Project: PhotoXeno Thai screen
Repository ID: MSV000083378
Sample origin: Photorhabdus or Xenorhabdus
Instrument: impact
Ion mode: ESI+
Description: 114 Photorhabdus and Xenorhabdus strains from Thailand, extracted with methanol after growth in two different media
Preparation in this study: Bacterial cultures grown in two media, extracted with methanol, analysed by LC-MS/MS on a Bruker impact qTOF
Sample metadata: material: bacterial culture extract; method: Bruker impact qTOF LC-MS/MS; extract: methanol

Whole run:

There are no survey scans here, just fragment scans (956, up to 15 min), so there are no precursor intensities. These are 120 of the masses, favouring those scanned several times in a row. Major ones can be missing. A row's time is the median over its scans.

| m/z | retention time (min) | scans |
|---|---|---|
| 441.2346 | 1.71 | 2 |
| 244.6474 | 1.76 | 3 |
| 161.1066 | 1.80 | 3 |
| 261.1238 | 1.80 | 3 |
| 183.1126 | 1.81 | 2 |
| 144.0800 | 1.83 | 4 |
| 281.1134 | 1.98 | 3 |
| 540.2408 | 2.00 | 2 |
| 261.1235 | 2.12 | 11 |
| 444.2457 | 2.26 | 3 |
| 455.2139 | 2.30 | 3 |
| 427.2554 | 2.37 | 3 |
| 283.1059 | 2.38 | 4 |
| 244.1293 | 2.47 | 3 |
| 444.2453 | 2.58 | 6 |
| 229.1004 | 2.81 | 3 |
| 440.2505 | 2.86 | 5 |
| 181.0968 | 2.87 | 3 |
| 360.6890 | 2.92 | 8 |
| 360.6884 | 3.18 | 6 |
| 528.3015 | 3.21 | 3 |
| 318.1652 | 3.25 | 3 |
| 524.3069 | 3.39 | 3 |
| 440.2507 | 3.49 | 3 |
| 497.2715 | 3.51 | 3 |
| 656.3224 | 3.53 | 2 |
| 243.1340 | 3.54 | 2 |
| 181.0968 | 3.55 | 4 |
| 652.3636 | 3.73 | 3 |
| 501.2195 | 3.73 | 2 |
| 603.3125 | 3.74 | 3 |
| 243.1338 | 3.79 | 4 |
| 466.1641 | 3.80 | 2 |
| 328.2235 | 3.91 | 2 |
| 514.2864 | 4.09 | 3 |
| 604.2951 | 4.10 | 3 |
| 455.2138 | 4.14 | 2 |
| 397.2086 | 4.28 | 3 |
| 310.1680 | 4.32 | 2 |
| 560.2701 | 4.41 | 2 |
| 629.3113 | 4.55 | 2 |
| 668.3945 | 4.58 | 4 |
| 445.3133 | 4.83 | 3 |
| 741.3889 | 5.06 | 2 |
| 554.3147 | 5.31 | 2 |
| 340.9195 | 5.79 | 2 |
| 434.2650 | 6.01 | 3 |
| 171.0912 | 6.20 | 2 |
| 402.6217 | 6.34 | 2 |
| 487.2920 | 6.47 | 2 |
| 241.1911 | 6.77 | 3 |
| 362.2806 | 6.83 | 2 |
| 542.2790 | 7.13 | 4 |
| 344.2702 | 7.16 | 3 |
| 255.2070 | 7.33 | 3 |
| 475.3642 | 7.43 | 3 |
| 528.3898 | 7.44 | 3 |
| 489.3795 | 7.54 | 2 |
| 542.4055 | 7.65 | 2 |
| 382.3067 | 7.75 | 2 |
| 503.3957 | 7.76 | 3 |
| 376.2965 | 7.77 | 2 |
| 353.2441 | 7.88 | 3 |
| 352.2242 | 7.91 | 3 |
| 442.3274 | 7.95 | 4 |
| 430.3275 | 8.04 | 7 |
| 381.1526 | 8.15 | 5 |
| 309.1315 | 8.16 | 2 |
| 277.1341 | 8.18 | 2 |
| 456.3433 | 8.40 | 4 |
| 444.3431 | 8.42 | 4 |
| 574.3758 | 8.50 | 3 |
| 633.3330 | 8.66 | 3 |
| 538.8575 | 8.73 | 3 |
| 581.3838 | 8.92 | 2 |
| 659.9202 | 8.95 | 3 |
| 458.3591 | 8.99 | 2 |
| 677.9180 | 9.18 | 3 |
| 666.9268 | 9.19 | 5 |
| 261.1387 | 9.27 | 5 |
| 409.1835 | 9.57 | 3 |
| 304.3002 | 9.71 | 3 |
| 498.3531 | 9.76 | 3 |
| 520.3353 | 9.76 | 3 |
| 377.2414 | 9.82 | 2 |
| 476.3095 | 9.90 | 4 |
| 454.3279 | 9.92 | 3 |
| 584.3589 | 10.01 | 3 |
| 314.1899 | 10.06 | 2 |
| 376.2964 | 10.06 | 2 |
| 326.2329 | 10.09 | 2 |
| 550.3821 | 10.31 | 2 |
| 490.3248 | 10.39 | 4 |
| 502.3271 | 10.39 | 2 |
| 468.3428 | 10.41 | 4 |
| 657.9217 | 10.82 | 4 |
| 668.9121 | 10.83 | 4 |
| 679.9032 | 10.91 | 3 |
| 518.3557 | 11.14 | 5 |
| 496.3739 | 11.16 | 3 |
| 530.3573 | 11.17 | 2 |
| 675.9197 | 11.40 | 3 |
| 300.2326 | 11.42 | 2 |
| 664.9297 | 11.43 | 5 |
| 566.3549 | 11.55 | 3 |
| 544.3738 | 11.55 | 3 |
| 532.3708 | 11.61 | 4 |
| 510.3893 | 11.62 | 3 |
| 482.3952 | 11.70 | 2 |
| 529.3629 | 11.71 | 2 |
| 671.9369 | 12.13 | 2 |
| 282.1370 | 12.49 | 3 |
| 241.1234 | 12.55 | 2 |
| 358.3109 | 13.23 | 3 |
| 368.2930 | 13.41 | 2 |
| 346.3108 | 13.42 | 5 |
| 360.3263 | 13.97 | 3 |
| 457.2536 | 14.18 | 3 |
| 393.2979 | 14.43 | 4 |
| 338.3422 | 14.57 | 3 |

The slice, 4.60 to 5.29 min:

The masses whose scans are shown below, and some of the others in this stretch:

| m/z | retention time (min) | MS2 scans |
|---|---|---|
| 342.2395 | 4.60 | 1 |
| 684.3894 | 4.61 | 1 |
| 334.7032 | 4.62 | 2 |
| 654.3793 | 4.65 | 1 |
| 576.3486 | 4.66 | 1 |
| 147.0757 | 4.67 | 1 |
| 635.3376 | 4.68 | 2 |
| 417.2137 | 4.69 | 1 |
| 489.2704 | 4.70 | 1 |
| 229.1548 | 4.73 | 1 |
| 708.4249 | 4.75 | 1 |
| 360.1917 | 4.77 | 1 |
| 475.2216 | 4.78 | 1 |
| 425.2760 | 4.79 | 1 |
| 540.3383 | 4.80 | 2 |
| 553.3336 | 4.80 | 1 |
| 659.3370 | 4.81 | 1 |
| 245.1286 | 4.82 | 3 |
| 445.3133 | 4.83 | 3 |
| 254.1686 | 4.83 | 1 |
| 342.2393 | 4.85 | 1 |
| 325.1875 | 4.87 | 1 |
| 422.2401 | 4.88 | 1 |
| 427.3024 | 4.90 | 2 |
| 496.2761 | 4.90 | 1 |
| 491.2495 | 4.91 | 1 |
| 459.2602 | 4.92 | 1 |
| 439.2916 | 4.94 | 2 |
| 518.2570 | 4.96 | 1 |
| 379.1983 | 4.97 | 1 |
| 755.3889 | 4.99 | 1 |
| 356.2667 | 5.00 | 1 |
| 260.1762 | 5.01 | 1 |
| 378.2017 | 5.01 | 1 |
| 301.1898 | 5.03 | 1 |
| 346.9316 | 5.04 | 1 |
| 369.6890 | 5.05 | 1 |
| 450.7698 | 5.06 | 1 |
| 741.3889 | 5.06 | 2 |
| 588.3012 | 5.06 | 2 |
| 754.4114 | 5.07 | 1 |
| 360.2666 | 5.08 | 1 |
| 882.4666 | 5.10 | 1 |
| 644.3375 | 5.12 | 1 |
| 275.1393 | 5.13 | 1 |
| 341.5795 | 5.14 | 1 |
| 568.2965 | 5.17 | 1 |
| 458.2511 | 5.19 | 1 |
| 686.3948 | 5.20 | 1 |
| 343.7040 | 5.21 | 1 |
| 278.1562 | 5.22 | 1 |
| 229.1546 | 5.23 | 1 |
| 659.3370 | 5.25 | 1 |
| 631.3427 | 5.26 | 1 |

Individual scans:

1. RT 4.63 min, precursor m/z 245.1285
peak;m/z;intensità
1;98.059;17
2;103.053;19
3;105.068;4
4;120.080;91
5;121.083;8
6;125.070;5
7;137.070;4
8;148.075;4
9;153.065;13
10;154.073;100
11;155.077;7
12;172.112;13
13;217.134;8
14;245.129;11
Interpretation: Ion formula C14H17N2O2+; adduct and structure open. Class: Carboxylic acids and derivatives.
Peak formulas, by exact mass:
245.129 C14H17N2O2+ precursor
154.073 C7H10N2O2+•
153.065 C7H9N2O2+
148.075 C9H10NO+
137.070 C7H9N2O+
125.070 C6H9N2O+
120.080 C8H10N+
105.068 C8H9+
103.053 C8H7+
98.059 C5H8NO+

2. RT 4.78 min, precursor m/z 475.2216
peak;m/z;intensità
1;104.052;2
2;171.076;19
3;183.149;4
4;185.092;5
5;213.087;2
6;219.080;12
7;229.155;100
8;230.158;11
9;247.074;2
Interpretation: Ion formula C20H35N4O7S+; adduct and structure open.
Peak formulas, by exact mass:
229.155 C11H21N2O3+
171.076 C7H11N2O3+

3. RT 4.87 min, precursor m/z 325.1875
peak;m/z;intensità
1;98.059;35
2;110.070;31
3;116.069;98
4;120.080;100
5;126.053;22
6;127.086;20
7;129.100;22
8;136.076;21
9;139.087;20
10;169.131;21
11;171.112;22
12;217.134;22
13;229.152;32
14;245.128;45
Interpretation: Ranked ion formulas (unconfirmed): C15H25N4O4+, score 0.13. Low-mass fragments fit 136.076 C8H10NO+, 120.080 C8H10N+, 116.069 C5H10NO2+, 110.070 C5H8N3+.

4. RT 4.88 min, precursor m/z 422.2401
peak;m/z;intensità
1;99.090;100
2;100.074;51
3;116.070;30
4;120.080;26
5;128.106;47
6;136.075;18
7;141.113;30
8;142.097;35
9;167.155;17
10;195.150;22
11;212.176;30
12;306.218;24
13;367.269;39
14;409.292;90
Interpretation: Tentative composition C20H32N5O5+. The call may need more than this one scan.
Peak formulas, by exact mass:
142.097 C6H12N3O+
141.113 C6H13N4+
136.075 C8H10NO+
128.106 C7H14NO+
120.080 C8H10N+
116.070 C5H10NO2+
100.074 C5H10NO+
99.090 C5H11N2+

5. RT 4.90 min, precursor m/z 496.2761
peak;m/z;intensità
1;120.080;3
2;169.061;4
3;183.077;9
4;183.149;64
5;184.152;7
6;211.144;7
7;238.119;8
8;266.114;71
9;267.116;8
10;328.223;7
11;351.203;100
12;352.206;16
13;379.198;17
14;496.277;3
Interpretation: Likely formula C23H37N5O7 ([M+H]+, ion C23H38N5O7+). Class: Polypeptides.
Peak formulas, by exact mass:
496.277 C23H38N5O7+ precursor
183.149 C10H19N2O+
183.077 C8H11N2O3+
Chance of each structure for C23H37N5O7 [M+H]+:
CCC(C)C(NC(=O)C1CCCN1C(=O)CNC(=O)C1CCC(=O)N1)C(=O)NC(C(=O)O)C(C)C (in silico), p=0.15
CC(C)CC(NC(=O)C1CCCN1C(=O)CNC(=O)C1CCC(=O)N1)C(=O)NC(C(=O)O)C(C)C (in silico), p=0.04
something else, p=0.81

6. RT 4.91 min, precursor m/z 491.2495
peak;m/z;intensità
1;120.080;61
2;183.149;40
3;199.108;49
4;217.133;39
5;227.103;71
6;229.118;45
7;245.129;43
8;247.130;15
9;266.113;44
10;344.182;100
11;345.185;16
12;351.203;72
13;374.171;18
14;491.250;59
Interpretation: Tentative composition C24H35N4O7+. A better scan would help confirm this.
Peak formulas, by exact mass:
491.250 C24H35N4O7+ precursor
229.118 C10H17N2O4+
227.103 C13H13N3O+•
217.133 C13H17N2O+
199.108 C9H15N2O3+
183.149 C10H19N2O+
120.080 C8H10N+

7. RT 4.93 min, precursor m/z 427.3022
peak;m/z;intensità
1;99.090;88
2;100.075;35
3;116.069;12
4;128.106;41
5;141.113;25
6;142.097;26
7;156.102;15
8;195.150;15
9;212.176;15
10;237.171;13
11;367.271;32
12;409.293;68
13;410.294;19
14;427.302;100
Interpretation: Likely leupeptin, CC(=O)NC(CC(C)C)C(=O)NC(CC(C)C)C(=O)NC(C=O)CCCNC(=N)N or a close isomer (C20H38N6O4, [M+H]+). Class: Carboxylic acids and derivatives.
Peak formulas, by exact mass:
427.302 C20H39N6O4+ precursor
367.271 C19H35N4O3+
156.102 C8H14NO2+
142.097 C6H12N3O+
141.113 C6H13N4+
128.106 C7H14NO+
116.069 C5H10NO2+
100.075 C5H10NO+
99.090 C5H11N2+
Chance of each structure for C20H38N6O4 [M+H]+:
leupeptin, CC(=O)NC(CC(C)C)C(=O)NC(CC(C)C)C(=O)NC(C=O)CCCNC(=N)N, p=0.24
Acetyl-leucyl-isoleucyl-argininal, CCC(C)C(NC(=O)C(CC(C)C)NC(C)=O)C(=O)NC(C=O)CCCNC(=N)N, p=0.03
something else, p=0.73

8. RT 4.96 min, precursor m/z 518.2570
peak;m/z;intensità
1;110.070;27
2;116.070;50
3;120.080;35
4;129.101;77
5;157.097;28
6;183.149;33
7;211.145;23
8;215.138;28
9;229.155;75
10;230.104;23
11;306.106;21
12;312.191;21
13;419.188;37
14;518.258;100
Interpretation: Elutes with scan 5, and together they fit one molecule, C23H37N5O7, as [M+H]+ there and [M+Na]+ here. The ion is then C23H37N5NaO7+.
Peak formulas, by exact mass:
518.258 C23H37N5NaO7+ precursor
183.149 C10H19N2O+
120.080 C8H10N+
116.070 C5H10NO2+

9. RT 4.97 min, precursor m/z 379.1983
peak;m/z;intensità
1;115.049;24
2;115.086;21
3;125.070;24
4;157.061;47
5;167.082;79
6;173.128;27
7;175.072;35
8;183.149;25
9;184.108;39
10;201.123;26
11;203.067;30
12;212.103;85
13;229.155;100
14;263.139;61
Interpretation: Low-mass fragments fit 115.086 C5H11N2O+.

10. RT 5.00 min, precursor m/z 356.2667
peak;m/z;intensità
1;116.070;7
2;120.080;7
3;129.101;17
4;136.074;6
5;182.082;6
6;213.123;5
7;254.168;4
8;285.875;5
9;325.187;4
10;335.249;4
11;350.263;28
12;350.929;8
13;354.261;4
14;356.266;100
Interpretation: Low-mass fragments fit 120.080 C8H10N+, 116.070 C5H10NO2+.

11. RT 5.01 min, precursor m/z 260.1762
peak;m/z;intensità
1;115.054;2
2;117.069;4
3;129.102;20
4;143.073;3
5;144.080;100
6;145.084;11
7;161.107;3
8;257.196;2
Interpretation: Tentative composition C15H22N3O+.
Peak formulas, by exact mass:
144.080 C10H10N+
117.069 C9H9+

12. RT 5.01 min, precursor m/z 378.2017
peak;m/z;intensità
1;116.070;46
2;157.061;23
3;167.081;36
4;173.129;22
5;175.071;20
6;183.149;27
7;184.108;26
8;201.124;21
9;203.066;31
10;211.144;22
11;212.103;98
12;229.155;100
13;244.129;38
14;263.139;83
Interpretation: Tentative composition C19H28N3O5+. A better scan would help confirm this.
Peak formulas, by exact mass:
229.155 C11H21N2O3+
212.103 C11H16O4+•
211.144 C11H19N2O2+
203.066 C7H11N2O5+
201.124 C12H15N3+•
183.149 C10H19N2O+
175.071 C6H11N2O4+
167.081 C8H11N2O2+
157.061 C6H9N2O3+
116.070 C5H10NO2+

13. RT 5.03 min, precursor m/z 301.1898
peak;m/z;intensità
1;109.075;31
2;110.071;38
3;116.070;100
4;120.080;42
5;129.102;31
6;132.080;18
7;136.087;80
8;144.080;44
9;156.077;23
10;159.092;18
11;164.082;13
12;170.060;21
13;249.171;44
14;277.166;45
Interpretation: Low-mass fragments fit 144.080 C10H10N+, 132.080 C9H10N+, 120.080 C8H10N+, 116.070 C5H10NO2+, 109.075 C6H9N2+.

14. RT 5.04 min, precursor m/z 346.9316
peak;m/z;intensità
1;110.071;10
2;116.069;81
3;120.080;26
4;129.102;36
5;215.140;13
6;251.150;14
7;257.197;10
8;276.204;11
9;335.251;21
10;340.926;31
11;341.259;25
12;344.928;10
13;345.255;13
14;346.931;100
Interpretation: Low-mass fragments fit 120.080 C8H10N+, 116.069 C5H10NO2+.

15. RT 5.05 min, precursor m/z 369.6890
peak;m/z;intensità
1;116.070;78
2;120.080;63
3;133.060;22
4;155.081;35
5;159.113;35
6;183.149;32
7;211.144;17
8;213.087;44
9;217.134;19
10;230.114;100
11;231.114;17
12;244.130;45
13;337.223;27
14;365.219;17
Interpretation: Low-mass fragments fit 120.080 C8H10N+, 116.070 C5H10NO2+.

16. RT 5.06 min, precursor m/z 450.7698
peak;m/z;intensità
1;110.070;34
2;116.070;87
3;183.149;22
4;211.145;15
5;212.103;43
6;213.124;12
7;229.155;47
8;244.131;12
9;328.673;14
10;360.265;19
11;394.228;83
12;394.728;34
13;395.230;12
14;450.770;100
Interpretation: Low-mass fragments fit 116.070 C5H10NO2+.

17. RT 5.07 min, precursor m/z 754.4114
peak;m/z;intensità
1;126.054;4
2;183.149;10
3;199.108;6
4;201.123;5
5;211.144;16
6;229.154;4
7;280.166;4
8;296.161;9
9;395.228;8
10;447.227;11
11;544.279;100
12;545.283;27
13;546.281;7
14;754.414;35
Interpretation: Likely formula C35H59N7O9S ([M+H]+, ion C35H60N7O9S+).
Peak formulas, by exact mass:
754.414 C35H60N7O9S+ precursor
229.154 C11H21N2O3+
211.144 C11H19N2O2+
201.123 C9H17N2O3+
183.149 C10H19N2O+
126.054 C6H8NO2+
Chance of each structure for C35H59N7O9S [M+H]+:
CCC(C)C(NC(=O)C1CCCN1)C(=O)N1CCCC1C(=O)N1CCCC1C(=O)NC(C(=O)NC(C(=O)NC(CCSC)C(=O)O)C(C)C)C(C)O (in silico), p=0.11
something else, p=0.89

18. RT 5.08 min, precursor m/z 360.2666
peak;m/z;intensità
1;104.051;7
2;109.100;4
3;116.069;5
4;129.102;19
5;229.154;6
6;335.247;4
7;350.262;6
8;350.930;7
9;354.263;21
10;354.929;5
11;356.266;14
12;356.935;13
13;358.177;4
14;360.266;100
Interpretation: Low-mass fragments fit 116.069 C5H10NO2+, 109.100 C8H13+.

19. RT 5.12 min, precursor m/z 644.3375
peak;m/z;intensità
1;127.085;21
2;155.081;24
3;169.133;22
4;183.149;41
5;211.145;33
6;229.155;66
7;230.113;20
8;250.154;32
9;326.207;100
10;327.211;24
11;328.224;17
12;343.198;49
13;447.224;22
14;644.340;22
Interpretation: Low-mass fragments fit 169.133 C9H17N2O+.

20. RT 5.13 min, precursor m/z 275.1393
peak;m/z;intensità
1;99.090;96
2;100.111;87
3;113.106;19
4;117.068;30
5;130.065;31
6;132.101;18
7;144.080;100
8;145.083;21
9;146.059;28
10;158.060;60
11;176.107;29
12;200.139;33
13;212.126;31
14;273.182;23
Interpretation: Ranked ion formulas (unconfirmed): C15H19N2O3+, score 0.64. The first would be C15H18N2O3 as [M+H]+. Under C15H19N2O3+: peaks explained: 176.107 C11H14NO+, 158.060 C10H8NO+, 146.059 C9H8NO+, 144.080 C10H10N+, 132.101 C6H14NO2+, 130.065 C9H8N+, 117.068 C9H9+, 113.106 C6H13N2+, 100.111 C6H14N+, 99.090 C5H11N2+.

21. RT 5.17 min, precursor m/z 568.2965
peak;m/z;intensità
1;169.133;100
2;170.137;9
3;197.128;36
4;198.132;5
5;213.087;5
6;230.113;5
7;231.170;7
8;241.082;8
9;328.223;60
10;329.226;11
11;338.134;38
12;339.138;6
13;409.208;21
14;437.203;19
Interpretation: Likely formula C26H41N5O9 ([M+H]+, ion C26H42N5O9+).
Peak formulas, by exact mass:
241.082 C10H13N2O5+
231.170 C11H23N2O3+
230.113 C9H16N3O4+
213.087 C9H13N2O4+
197.128 C10H17N2O2+
169.133 C9H17N2O+
Chance of each structure for C26H41N5O9 [M+H]+:
CC(C)CC(NC(=O)C(NC(=O)C1CCCN1C(=O)C(CCC(=O)O)NC(=O)C1CCC(=O)N1)C(C)C)C(=O)O (in silico), p=0.08
CCC(C)C(NC(=O)C(NC(=O)C1CCCN1C(=O)C(CCC(=O)O)NC(=O)C1CCC(=O)N1)C(C)C)C(=O)O (in silico), p=0.03
something else, p=0.89

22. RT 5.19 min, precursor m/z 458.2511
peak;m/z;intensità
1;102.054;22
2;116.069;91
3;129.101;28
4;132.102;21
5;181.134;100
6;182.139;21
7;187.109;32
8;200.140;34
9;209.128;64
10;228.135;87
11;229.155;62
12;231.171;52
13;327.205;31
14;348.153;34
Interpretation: Low-mass fragments fit 132.102 C6H14NO2+, 116.069 C5H10NO2+, 102.054 C4H8NO2+.

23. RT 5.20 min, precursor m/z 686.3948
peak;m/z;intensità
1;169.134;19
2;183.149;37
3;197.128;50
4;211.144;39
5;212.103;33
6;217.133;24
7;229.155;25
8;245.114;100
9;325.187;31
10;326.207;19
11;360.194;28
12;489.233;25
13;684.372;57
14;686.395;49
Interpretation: Tentative composition C33H52N9O7+. A better scan would help confirm this.
Peak formulas, by exact mass:
686.395 C33H52N9O7+ precursor
489.233 C24H33N4O7+
229.155 C14H19N3+•
217.133 C13H17N2O+
211.144 C11H19N2O2+
197.128 C10H17N2O2+
183.149 C10H19N2O+
Chance of each structure for C33H51N9O7 [M+H]+:
CCC(C)C(NC(=O)C1CCCN1C(=O)C(Cc1ccccc1)NC(=O)C1CCCN1C(=O)CNC(=O)C(N)CCCNC(=N)N)C(=O)O, p=0.28
something else, p=0.72

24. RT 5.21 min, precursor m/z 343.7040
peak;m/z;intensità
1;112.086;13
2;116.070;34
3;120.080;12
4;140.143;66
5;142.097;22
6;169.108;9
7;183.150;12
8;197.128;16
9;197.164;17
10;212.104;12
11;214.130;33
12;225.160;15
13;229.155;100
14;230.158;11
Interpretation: Low-mass fragments fit 140.143 C9H18N+, 120.080 C8H10N+, 116.070 C5H10NO2+.

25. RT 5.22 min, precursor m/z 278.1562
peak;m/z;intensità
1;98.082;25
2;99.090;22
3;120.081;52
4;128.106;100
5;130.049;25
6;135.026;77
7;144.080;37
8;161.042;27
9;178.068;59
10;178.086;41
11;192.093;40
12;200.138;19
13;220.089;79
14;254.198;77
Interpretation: Ranked ion formulas (unconfirmed): C16H24NOS+, score 0.37. Low-mass fragments fit 144.080 C10H10N+, 120.081 C8H10N+.

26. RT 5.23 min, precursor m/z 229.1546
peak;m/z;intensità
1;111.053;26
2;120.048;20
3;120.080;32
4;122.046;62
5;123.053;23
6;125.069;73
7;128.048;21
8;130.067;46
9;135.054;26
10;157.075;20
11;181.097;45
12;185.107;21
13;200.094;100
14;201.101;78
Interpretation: Tentative composition C11H21N2O3+. The call may need more than this one scan. Much of the strong signal is not assigned to this ion.

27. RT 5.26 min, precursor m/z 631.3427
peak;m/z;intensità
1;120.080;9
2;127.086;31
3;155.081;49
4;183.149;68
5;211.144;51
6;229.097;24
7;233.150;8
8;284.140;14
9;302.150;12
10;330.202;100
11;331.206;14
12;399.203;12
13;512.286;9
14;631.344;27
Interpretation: Likely formula C31H46N6O8 ([M+H]+, ion C31H47N6O8+). Class: Polypeptides.
Peak formulas, by exact mass:
631.344 C31H47N6O8+ precursor
399.203 C23H29NO5+•
284.140 C21H18N+
233.150 C11H17N6+
183.149 C10H19N2O+
155.081 C7H11N2O2+
127.086 C6H11N2O+
120.080 C8H10N+

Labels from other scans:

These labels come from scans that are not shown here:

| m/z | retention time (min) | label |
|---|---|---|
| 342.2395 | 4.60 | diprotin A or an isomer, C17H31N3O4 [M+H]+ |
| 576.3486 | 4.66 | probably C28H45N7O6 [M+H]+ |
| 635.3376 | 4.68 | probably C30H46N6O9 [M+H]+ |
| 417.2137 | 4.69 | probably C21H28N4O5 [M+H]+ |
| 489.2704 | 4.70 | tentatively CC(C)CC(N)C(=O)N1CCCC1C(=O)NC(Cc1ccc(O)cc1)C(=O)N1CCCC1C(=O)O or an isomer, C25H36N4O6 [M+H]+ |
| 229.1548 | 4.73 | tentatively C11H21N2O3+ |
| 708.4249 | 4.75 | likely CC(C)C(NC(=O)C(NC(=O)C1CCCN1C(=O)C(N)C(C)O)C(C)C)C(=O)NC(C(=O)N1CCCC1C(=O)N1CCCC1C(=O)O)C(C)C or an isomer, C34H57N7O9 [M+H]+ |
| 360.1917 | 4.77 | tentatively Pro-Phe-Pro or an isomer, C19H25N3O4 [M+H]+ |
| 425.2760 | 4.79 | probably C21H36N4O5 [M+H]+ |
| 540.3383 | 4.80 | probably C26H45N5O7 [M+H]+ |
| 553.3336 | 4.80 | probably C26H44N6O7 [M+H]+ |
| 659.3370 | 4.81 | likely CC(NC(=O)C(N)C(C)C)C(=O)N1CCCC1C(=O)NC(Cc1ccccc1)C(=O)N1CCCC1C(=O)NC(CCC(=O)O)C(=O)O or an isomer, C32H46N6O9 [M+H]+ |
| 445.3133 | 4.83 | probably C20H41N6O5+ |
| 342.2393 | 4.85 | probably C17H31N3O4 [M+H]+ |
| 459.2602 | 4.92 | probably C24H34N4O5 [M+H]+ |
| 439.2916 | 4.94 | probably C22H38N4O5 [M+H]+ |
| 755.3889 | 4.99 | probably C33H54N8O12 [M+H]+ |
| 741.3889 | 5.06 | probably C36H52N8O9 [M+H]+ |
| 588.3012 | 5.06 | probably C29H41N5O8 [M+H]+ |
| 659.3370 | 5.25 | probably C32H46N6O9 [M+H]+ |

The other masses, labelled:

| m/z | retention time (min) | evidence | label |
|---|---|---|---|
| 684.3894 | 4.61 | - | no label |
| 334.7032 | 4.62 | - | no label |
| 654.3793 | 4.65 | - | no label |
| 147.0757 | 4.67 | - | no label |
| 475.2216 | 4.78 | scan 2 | C20H35N4O7S+ |
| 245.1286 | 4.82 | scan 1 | C14H17N2O2+ |
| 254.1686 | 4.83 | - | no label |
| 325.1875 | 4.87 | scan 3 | no label |
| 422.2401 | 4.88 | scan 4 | tentatively C20H32N5O5+ |
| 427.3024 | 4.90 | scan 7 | likely leupeptin or an isomer, C20H38N6O4 [M+H]+ |
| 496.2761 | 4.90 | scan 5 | probably C23H37N5O7 [M+H]+ |
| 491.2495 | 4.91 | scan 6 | tentatively C24H35N4O7+ |
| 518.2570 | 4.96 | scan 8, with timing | probably [M+Na]+ of the molecule that gives 496.2761 (C23H37N5O7) |
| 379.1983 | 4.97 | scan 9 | no label |
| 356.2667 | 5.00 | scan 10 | no label |
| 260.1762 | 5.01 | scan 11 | tentatively C15H22N3O+ |
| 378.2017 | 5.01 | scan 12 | tentatively C19H28N3O5+ |
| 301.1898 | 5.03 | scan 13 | no label |
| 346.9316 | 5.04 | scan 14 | no label |
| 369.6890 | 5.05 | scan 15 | no label |
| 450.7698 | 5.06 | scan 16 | no label |
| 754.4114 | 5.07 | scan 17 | probably C35H59N7O9S [M+H]+ |
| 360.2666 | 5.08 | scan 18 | no label |
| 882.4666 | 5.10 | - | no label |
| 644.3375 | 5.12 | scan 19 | no label |
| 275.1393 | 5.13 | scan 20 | no label |
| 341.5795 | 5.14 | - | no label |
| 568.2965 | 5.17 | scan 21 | probably C26H41N5O9 [M+H]+ |
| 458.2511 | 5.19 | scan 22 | no label |
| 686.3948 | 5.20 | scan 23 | tentatively C33H52N9O7+ |
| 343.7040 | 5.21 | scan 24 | no label |
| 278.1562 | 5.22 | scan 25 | no label |
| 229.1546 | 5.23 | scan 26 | tentatively C11H21N2O3+ (the spectrum may be mixed) |
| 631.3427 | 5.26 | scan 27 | probably C31H46N6O8 [M+H]+ |

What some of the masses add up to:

- At 4.90 min, 2 masses probably come from one molecule, C23H37N5O7: 496.2761 [M+H]+ and 518.2570 [M+Na]+.